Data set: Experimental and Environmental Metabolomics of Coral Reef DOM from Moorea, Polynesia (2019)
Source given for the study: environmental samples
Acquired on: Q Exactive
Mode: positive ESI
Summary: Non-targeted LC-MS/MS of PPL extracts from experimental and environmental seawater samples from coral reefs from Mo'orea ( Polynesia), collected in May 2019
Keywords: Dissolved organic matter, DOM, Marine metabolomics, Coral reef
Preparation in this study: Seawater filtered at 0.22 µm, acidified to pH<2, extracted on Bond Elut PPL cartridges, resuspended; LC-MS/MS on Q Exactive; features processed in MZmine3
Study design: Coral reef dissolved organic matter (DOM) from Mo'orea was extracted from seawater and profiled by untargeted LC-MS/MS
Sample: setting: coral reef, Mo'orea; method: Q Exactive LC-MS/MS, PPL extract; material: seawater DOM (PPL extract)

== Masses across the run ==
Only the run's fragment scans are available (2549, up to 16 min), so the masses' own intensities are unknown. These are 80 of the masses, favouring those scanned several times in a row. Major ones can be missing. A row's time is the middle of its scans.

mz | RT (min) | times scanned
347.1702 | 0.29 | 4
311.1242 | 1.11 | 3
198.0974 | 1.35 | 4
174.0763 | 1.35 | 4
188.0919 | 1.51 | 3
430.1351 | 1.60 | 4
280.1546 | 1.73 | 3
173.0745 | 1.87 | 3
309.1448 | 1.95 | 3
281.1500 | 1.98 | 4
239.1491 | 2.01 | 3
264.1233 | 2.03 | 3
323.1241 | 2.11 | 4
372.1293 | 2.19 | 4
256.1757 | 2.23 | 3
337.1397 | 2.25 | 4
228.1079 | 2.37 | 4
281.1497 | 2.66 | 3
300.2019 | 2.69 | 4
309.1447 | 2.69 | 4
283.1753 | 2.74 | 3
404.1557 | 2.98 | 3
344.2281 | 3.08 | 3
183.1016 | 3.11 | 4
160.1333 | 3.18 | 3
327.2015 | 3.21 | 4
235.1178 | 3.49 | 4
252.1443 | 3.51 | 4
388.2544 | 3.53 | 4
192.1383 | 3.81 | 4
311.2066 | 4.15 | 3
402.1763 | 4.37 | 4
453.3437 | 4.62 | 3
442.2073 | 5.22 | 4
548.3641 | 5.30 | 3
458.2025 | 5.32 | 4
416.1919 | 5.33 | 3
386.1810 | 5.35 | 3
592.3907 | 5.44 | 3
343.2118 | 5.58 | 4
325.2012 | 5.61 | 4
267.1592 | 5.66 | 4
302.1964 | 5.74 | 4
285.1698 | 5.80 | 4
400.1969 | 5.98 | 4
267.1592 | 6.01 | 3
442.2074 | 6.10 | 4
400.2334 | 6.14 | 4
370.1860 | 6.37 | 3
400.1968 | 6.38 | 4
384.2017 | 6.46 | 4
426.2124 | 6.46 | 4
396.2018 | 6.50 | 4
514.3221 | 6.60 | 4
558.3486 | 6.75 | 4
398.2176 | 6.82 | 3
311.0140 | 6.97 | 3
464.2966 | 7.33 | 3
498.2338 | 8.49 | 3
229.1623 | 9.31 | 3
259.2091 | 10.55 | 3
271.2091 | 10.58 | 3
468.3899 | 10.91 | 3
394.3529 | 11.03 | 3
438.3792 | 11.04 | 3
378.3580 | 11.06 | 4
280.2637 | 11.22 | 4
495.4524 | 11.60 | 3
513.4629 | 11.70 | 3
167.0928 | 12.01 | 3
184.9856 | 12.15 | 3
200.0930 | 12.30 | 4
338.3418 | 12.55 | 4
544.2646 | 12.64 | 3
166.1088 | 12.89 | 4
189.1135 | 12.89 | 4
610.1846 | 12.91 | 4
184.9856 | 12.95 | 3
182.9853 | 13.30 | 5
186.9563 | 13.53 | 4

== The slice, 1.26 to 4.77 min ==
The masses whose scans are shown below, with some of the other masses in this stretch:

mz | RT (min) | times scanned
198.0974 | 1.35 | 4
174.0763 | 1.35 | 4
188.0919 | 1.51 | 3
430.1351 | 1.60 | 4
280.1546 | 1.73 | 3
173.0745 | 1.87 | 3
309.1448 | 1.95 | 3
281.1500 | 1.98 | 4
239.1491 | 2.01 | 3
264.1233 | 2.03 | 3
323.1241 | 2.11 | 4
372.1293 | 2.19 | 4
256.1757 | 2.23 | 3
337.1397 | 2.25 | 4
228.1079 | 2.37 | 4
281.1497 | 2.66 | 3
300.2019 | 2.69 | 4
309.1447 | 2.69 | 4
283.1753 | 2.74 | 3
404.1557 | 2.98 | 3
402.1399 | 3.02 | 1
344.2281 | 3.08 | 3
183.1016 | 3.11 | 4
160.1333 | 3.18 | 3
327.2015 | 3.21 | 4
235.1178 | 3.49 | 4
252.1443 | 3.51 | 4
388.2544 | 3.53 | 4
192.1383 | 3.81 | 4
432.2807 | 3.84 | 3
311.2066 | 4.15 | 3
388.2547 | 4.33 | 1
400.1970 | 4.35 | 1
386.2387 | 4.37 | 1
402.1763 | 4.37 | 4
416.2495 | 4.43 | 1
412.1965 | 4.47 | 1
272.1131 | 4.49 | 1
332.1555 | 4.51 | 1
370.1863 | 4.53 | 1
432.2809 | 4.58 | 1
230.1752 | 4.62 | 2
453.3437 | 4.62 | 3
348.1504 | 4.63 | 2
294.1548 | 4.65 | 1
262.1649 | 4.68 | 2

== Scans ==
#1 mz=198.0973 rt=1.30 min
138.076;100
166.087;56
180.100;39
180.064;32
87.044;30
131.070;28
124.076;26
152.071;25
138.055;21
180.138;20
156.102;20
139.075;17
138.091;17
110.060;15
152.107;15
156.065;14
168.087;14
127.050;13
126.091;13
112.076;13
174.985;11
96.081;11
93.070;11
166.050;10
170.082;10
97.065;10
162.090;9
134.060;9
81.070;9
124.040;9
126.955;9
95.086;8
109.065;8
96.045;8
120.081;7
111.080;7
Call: Tentative composition C6H16NO6+. This spectrum alone may not be enough to confirm it.

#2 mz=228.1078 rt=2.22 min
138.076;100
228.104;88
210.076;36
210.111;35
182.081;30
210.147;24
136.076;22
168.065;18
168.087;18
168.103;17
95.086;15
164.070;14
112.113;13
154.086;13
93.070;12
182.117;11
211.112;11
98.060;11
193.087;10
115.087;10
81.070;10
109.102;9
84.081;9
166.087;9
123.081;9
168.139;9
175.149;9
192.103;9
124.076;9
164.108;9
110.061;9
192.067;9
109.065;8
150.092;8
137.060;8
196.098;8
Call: Precursor loses C2H4O2 to 168.087. Small ions: 115.087 C5H11N2O+, 110.061 C6H8NO+.

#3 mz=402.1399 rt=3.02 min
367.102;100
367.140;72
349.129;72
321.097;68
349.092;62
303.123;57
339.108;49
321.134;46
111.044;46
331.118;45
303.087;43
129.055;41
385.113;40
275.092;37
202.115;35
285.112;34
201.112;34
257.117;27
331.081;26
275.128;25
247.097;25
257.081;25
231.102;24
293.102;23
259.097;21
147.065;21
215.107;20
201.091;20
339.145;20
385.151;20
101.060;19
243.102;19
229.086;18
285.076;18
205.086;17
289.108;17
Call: Ion C17H24NO10+, likely [M+NH4]+ of C17H20O10; structure open. Estimated probability 0.90.
Fragment ions:
- 385.113 C17H21O10+ (NH3 lost)
- 367.102 C17H19O9+ (H2O + NH3 lost)
- 349.092 C17H17O8+ (2 H2O + NH3 lost)
- 339.108 C16H19O8+ (CH5NO2 lost)
- 331.081 C17H15O7+
- 321.097 C16H17O7+
- 303.087 C16H15O6+
- 293.102 C15H17O6+
- 289.108 C16H17O5+
- 285.076 C16H13O5+
- 275.128 C16H19O4+
- 275.092 C15H15O5+
- 259.097 C15H15O4+
- 257.117 C16H17O3+
- 257.081 C15H13O4+
- 247.097 C14H15O4+
- 243.102 C15H15O3+
- 231.102 C14H15O3+
- 229.086 C14H13O3+
- 215.107 C14H15O2+
- 205.086 C12H13O3+
- 201.112 C10H17O4+
- 201.091 C13H13O2+
- 147.065 C6H11O4+
- 129.055 C6H9O3+
- 111.044 C6H7O2+
- 101.060 C5H9O2+

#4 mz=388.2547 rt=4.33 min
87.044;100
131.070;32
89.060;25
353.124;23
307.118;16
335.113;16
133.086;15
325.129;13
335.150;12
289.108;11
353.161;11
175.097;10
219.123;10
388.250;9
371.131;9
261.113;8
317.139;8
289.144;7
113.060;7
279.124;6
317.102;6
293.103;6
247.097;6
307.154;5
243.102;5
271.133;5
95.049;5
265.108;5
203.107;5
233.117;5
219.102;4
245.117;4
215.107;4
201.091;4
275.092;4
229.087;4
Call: Tentatively Octaethylene glycol, OCCOCCOCCOCCOCCOCCOCCOCCO (C16H34O9, [M+NH4]+). Estimated probability 0.55.
Fragment ions:
- 388.250 precursor
- 203.107 C13H15O2+
- 201.091 C13H13O2+
- 175.097 C8H15O4+
- 133.086 C6H13O3+
- 131.070 C6H11O3+
- 113.060 C6H9O2+
- 95.049 C6H7O+
- 89.060 C4H9O2+
- 87.044 C4H7O2+
Ranked candidates for C16H34O9 [M+NH4]+:
- 55% Octaethylene glycol, OCCOCCOCCOCCOCCOCCOCCOCCO
- 45% not listed

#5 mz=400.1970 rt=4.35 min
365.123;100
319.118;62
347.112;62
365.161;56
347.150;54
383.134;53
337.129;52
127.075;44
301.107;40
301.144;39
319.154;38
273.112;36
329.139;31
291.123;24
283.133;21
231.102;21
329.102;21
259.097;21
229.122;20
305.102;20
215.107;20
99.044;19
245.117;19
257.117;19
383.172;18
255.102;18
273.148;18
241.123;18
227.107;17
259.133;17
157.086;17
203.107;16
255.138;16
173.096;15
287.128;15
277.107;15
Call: Ion C19H30NO8+, likely [M+NH4]+ of C19H26O8; structure open. Estimated probability 0.94.
Fragment ions:
- 347.150 C19H23O6+ (2 H2O + NH3 lost)
- 337.129 C17H21O7+
- 329.139 C19H21O5+
- 319.154 C18H23O5+
- 319.118 C17H19O6+
- 305.102 C16H17O6+
- 301.144 C18H21O4+
- 301.107 C17H17O5+
- 291.123 C16H19O5+
- 287.128 C17H19O4+
- 283.133 C18H19O3+
- 273.148 C17H21O3+
- 273.112 C16H17O4+
- 259.133 C16H19O3+
- 257.117 C16H17O3+
- 255.138 C17H19O2+
- 255.102 C16H15O3+
- 241.123 C16H17O2+
- 215.107 C14H15O2+
- 203.107 C13H15O2+
- 173.096 C12H13O+
- 157.086 C8H13O3+
- 127.075 C7H11O2+
- 99.044 C5H7O2+

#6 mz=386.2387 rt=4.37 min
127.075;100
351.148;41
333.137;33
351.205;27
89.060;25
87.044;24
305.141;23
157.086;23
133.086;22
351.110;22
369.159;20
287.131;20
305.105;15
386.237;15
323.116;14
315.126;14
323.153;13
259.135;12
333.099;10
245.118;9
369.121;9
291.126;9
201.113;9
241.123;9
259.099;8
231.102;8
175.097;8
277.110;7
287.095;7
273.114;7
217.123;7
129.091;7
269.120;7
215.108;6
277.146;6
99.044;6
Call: Ion C16H36NO9+, likely [M+NH4]+ of C16H32O9; structure open. Much of the strong signal is not assigned to this ion.

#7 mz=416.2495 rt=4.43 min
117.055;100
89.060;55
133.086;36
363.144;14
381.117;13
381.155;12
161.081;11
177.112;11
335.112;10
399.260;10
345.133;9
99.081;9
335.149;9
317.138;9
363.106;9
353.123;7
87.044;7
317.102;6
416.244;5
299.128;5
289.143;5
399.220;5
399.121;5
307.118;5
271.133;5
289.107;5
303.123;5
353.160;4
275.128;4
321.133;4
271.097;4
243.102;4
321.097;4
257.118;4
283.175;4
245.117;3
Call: Tentatively COC(=O)COCCOCCOCCOCCOCCOCCOCCO or a related isomer (C17H34O10, [M+NH4]+). Estimated probability 0.52. Likely class: Carboxylic acids and derivatives.
Fragment ions:
- 177.112 C8H17O4+
- 161.081 C7H13O4+
- 133.086 C6H13O3+
- 117.055 C5H9O3+
- 99.081 C6H11O+
- 89.060 C4H9O2+
- 87.044 C4H7O2+
Ranked candidates for C17H34O10 [M+NH4]+:
- 38% COC(=O)COCCOCCOCCOCCOCCOCCOCCO
- 62% not listed

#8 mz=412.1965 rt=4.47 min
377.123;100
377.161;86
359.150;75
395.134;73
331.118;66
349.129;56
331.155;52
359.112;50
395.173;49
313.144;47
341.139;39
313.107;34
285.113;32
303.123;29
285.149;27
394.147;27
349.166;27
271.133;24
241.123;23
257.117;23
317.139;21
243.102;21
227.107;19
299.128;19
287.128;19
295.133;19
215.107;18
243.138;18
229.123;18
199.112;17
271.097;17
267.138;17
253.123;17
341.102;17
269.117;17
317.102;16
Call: Ion C20H30NO8+, likely [M+NH4]+ of C20H26O8; structure open. Estimated probability 0.95.
Fragment ions:
- 377.161 C20H25O7+ (H2O + NH3 lost)
- 359.150 C20H23O6+ (2 H2O + NH3 lost)
- 349.166 C19H25O6+ (CH5NO2 lost)
- 349.129 C18H21O7+
- 341.139 C20H21O5+
- 331.155 C19H23O5+
- 331.118 C18H19O6+
- 317.139 C18H21O5+
- 317.102 C17H17O6+
- 313.144 C19H21O4+
- 313.107 C18H17O5+
- 303.123 C17H19O5+
- 299.128 C18H19O4+
- 295.133 C19H19O3+
- 287.128 C17H19O4+
- 285.149 C18H21O3+
- 285.113 C17H17O4+
- 271.133 C17H19O3+
- 269.117 C17H17O3+
- 267.138 C18H19O2+
- 253.123 C17H17O2+
- 243.138 C16H19O2+
- 229.123 C15H17O2+
- 215.107 C14H15O2+
- 199.112 C14H15O+

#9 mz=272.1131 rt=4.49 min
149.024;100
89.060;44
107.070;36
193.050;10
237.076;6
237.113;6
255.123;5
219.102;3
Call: Tentatively 2-[2-(2-hydroxyethoxy)ethoxycarbonyl]benzoic acid, O=C(O)c1ccccc1C(=O)OCCOCCO (C12H14O6, [M+NH4]+). Estimated probability 0.65. Likely class: Benzene and substituted derivatives.
Fragment ions:
- 237.076 C12H13O5+ (H2O + NH3 lost)
- 193.050 C10H9O4+
- 149.024 C8H5O3+
- 107.070 C4H11O3+
- 89.060 C4H9O2+
Ranked candidates for C12H14O6 [M+NH4]+:
- 65% 2-[2-(2-hydroxyethoxy)ethoxycarbonyl]benzoic acid, O=C(O)c1ccccc1C(=O)OCCOCCO
- 35% not listed

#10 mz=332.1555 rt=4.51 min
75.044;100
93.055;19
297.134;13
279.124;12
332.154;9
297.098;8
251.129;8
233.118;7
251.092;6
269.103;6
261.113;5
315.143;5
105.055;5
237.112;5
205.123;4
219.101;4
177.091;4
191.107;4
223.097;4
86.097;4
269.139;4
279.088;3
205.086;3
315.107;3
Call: Ion C11H26NO10+, likely [M+NH4]+ of C11H22O10; structure open. Estimated probability 0.75.
Fragment ions:
- 332.154 precursor
- 105.055 C4H9O3+
- 93.055 C3H9O3+
- 75.044 C3H7O2+

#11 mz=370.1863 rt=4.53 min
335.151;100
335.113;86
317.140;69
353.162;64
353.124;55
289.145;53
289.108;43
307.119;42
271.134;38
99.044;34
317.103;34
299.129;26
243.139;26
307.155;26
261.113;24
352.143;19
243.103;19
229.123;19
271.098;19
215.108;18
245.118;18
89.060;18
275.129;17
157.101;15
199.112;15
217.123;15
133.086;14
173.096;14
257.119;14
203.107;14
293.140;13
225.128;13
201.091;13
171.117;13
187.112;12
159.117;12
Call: Ion C18H28NO7+, likely [M+NH4]+ of C18H24O7; structure open.

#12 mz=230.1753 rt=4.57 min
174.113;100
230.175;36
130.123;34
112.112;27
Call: Likely Icaridin, CCC(C)OC(=O)N1CCCCC1CCO (C12H23NO3, [M+H]+). Estimated probability 0.81. Likely class: Piperidines.
Fragment ions:
- 230.175 precursor
- 174.113 C8H16NO3+ (piece *OC(=O)N1CCCCC1CCO)
- 130.123 C7H16NO+ (piece *N1CCCCC1CCO)
- 112.112 C7H14N+
Ranked candidates for C12H23NO3 [M+H]+:
- 81% Icaridin, CCC(C)OC(=O)N1CCCCC1CCO
- 19% not listed

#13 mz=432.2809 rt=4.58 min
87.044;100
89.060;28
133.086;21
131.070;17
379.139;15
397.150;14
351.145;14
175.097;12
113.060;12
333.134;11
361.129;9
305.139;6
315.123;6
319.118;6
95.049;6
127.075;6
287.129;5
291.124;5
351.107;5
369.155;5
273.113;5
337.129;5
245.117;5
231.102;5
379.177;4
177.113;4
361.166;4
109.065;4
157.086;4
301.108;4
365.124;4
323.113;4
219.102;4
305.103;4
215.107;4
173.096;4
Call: Tentative composition C18H42NO10+. This scan alone may not settle the call. Estimated probability 0.79.
Fragment ions:
- 231.102 C14H15O3+
- 177.113 C8H17O4+
- 175.097 C8H15O4+
- 133.086 C6H13O3+
- 131.070 C6H11O3+
- 127.075 C7H11O2+
- 113.060 C6H9O2+
- 109.065 C7H9O+
- 95.049 C6H7O+
- 89.060 C4H9O2+
- 87.044 C4H7O2+

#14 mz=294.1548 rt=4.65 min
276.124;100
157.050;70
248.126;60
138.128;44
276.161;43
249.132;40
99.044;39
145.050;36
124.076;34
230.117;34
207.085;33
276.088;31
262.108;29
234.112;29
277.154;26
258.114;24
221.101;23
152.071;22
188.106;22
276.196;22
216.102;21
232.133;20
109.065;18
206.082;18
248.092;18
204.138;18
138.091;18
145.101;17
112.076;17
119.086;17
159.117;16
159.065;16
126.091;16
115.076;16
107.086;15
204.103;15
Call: Tentative composition C12H24NO7+. This scan alone may not settle the call.

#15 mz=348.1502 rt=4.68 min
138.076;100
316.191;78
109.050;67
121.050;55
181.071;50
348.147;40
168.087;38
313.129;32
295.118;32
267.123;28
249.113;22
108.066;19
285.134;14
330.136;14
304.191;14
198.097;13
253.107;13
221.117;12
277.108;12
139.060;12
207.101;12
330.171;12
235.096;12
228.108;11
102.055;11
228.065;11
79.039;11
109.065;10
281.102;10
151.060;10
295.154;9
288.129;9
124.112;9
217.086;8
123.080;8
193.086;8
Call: Precursor loses C6H12O6 to 168.087. Small ions: 151.060 C5H11O5+, 124.112 C8H14N+, 123.080 C8H11O+, 121.050 C4H9O4+, 109.065 C7H9O+, 109.050 C3H9O4+, 108.066 C3H10NO3+, 102.055 C4H8NO2+, 79.039 C2H7O3+.

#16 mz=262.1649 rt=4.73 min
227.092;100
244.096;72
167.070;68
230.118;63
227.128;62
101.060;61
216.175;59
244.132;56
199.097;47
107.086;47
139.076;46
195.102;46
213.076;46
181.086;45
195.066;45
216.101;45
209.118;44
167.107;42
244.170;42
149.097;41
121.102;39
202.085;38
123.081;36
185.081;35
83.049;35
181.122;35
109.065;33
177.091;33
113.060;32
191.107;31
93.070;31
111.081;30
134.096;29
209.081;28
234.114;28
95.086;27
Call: The ion is C12H24NO5+. This scan alone may not settle the call. Estimated probability 0.94.
Fragment ions:
- 227.128 C12H19O4+ (H2O + NH3 lost)
- 209.118 C12H17O3+ (2 H2O + NH3 lost)
- 199.097 C10H15O4+
- 195.102 C11H15O3+
- 191.107 C12H15O2+
- 185.081 C9H13O4+
- 181.122 C11H17O2+
- 181.086 C10H13O3+
- 177.091 C11H13O2+
- 167.107 C10H15O2+
- 167.070 C9H11O3+
- 149.097 C10H13O+
- 139.076 C8H11O2+
- 123.081 C8H11O+
- 121.102 C9H13+
- 113.060 C6H9O2+
- 111.081 C7H11O+
- 109.065 C7H9O+
- 107.086 C8H11+
- 101.060 C5H9O2+
- 95.086 C7H11+
- 93.070 C7H9+
- 83.049 C5H7O+

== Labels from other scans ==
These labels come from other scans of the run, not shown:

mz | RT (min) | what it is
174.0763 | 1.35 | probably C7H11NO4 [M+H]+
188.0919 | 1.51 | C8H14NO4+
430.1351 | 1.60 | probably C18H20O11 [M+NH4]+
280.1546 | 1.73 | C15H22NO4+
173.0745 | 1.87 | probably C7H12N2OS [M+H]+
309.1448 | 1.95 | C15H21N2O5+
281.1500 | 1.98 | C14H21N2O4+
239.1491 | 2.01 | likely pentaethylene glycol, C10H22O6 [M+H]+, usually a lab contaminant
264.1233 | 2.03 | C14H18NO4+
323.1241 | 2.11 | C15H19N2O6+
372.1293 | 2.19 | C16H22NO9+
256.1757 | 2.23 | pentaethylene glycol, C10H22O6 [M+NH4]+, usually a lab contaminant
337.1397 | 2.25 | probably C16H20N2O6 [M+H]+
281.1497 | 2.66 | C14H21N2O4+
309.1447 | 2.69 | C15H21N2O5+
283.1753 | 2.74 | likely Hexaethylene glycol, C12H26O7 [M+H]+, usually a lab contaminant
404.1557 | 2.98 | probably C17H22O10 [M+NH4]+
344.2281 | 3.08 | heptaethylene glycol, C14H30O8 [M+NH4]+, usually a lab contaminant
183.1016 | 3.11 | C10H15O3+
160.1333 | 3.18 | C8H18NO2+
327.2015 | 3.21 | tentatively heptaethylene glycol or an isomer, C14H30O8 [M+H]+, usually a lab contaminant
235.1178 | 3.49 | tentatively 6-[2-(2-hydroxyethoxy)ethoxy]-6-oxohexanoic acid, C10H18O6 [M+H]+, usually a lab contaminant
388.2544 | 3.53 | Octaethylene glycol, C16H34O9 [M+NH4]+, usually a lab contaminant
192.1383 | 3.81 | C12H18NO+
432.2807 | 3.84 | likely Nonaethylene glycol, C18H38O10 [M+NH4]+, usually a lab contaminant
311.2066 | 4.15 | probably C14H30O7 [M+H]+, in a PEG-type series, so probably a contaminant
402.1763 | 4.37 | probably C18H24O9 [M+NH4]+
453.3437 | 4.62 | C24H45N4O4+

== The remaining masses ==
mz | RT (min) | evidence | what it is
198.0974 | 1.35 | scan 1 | tentatively C6H16NO6+
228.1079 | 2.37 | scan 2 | unlabelled
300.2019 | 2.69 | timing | probably [M+NH4]+ of the molecule that gives 283.1753 (likely Hexaethylene glycol), usually a lab contaminant
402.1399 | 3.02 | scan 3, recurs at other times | probably C17H20O10 [M+NH4]+ (perhaps background, or a peak's tail)
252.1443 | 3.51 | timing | probably [M+NH4]+ of the molecule that gives 235.1178 (C10H18O6), usually a lab contaminant
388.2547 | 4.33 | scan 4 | tentatively Octaethylene glycol, C16H34O9 [M+NH4]+, usually a lab contaminant
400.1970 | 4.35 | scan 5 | probably C19H26O8 [M+NH4]+
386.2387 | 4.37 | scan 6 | probably C16H32O9 [M+NH4]+ (the spectrum may be mixed), in a PEG-type series, so probably a contaminant
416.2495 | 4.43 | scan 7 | tentatively COC(=O)COCCOCCOCCOCCOCCOCCOCCO or an isomer, C17H34O10 [M+NH4]+, usually a lab contaminant
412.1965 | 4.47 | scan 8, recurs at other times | probably C20H26O8 [M+NH4]+ (perhaps background, or a peak's tail)
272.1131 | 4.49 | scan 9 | tentatively 2-[2-(2-hydroxyethoxy)ethoxycarbonyl]benzoic acid, C12H14O6 [M+NH4]+, usually a lab contaminant
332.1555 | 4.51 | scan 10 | probably C11H22O10 [M+NH4]+
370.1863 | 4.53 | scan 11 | probably C18H24O7 [M+NH4]+
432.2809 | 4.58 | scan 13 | tentatively C18H42NO10+, in a PEG-type series, so probably a contaminant
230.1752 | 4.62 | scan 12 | likely Icaridin, C12H23NO3 [M+H]+
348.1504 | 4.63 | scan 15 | unlabelled
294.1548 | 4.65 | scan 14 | tentatively C12H24NO7+
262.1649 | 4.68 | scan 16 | probably C12H24NO5+

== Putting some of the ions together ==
- At 2.74 min, 2 masses probably come from one molecule, likely Hexaethylene glycol (C12H26O7), usually a lab contaminant: 283.1753 [M+H]+ and 300.2019 [M+NH4]+.
- At 3.49 min, 2 masses probably come from one molecule, tentatively 6-[2-(2-hydroxyethoxy)ethoxy]-6-oxohexanoic acid (C10H18O6), usually a lab contaminant: 235.1178 [M+H]+ and 252.1443 [M+NH4]+.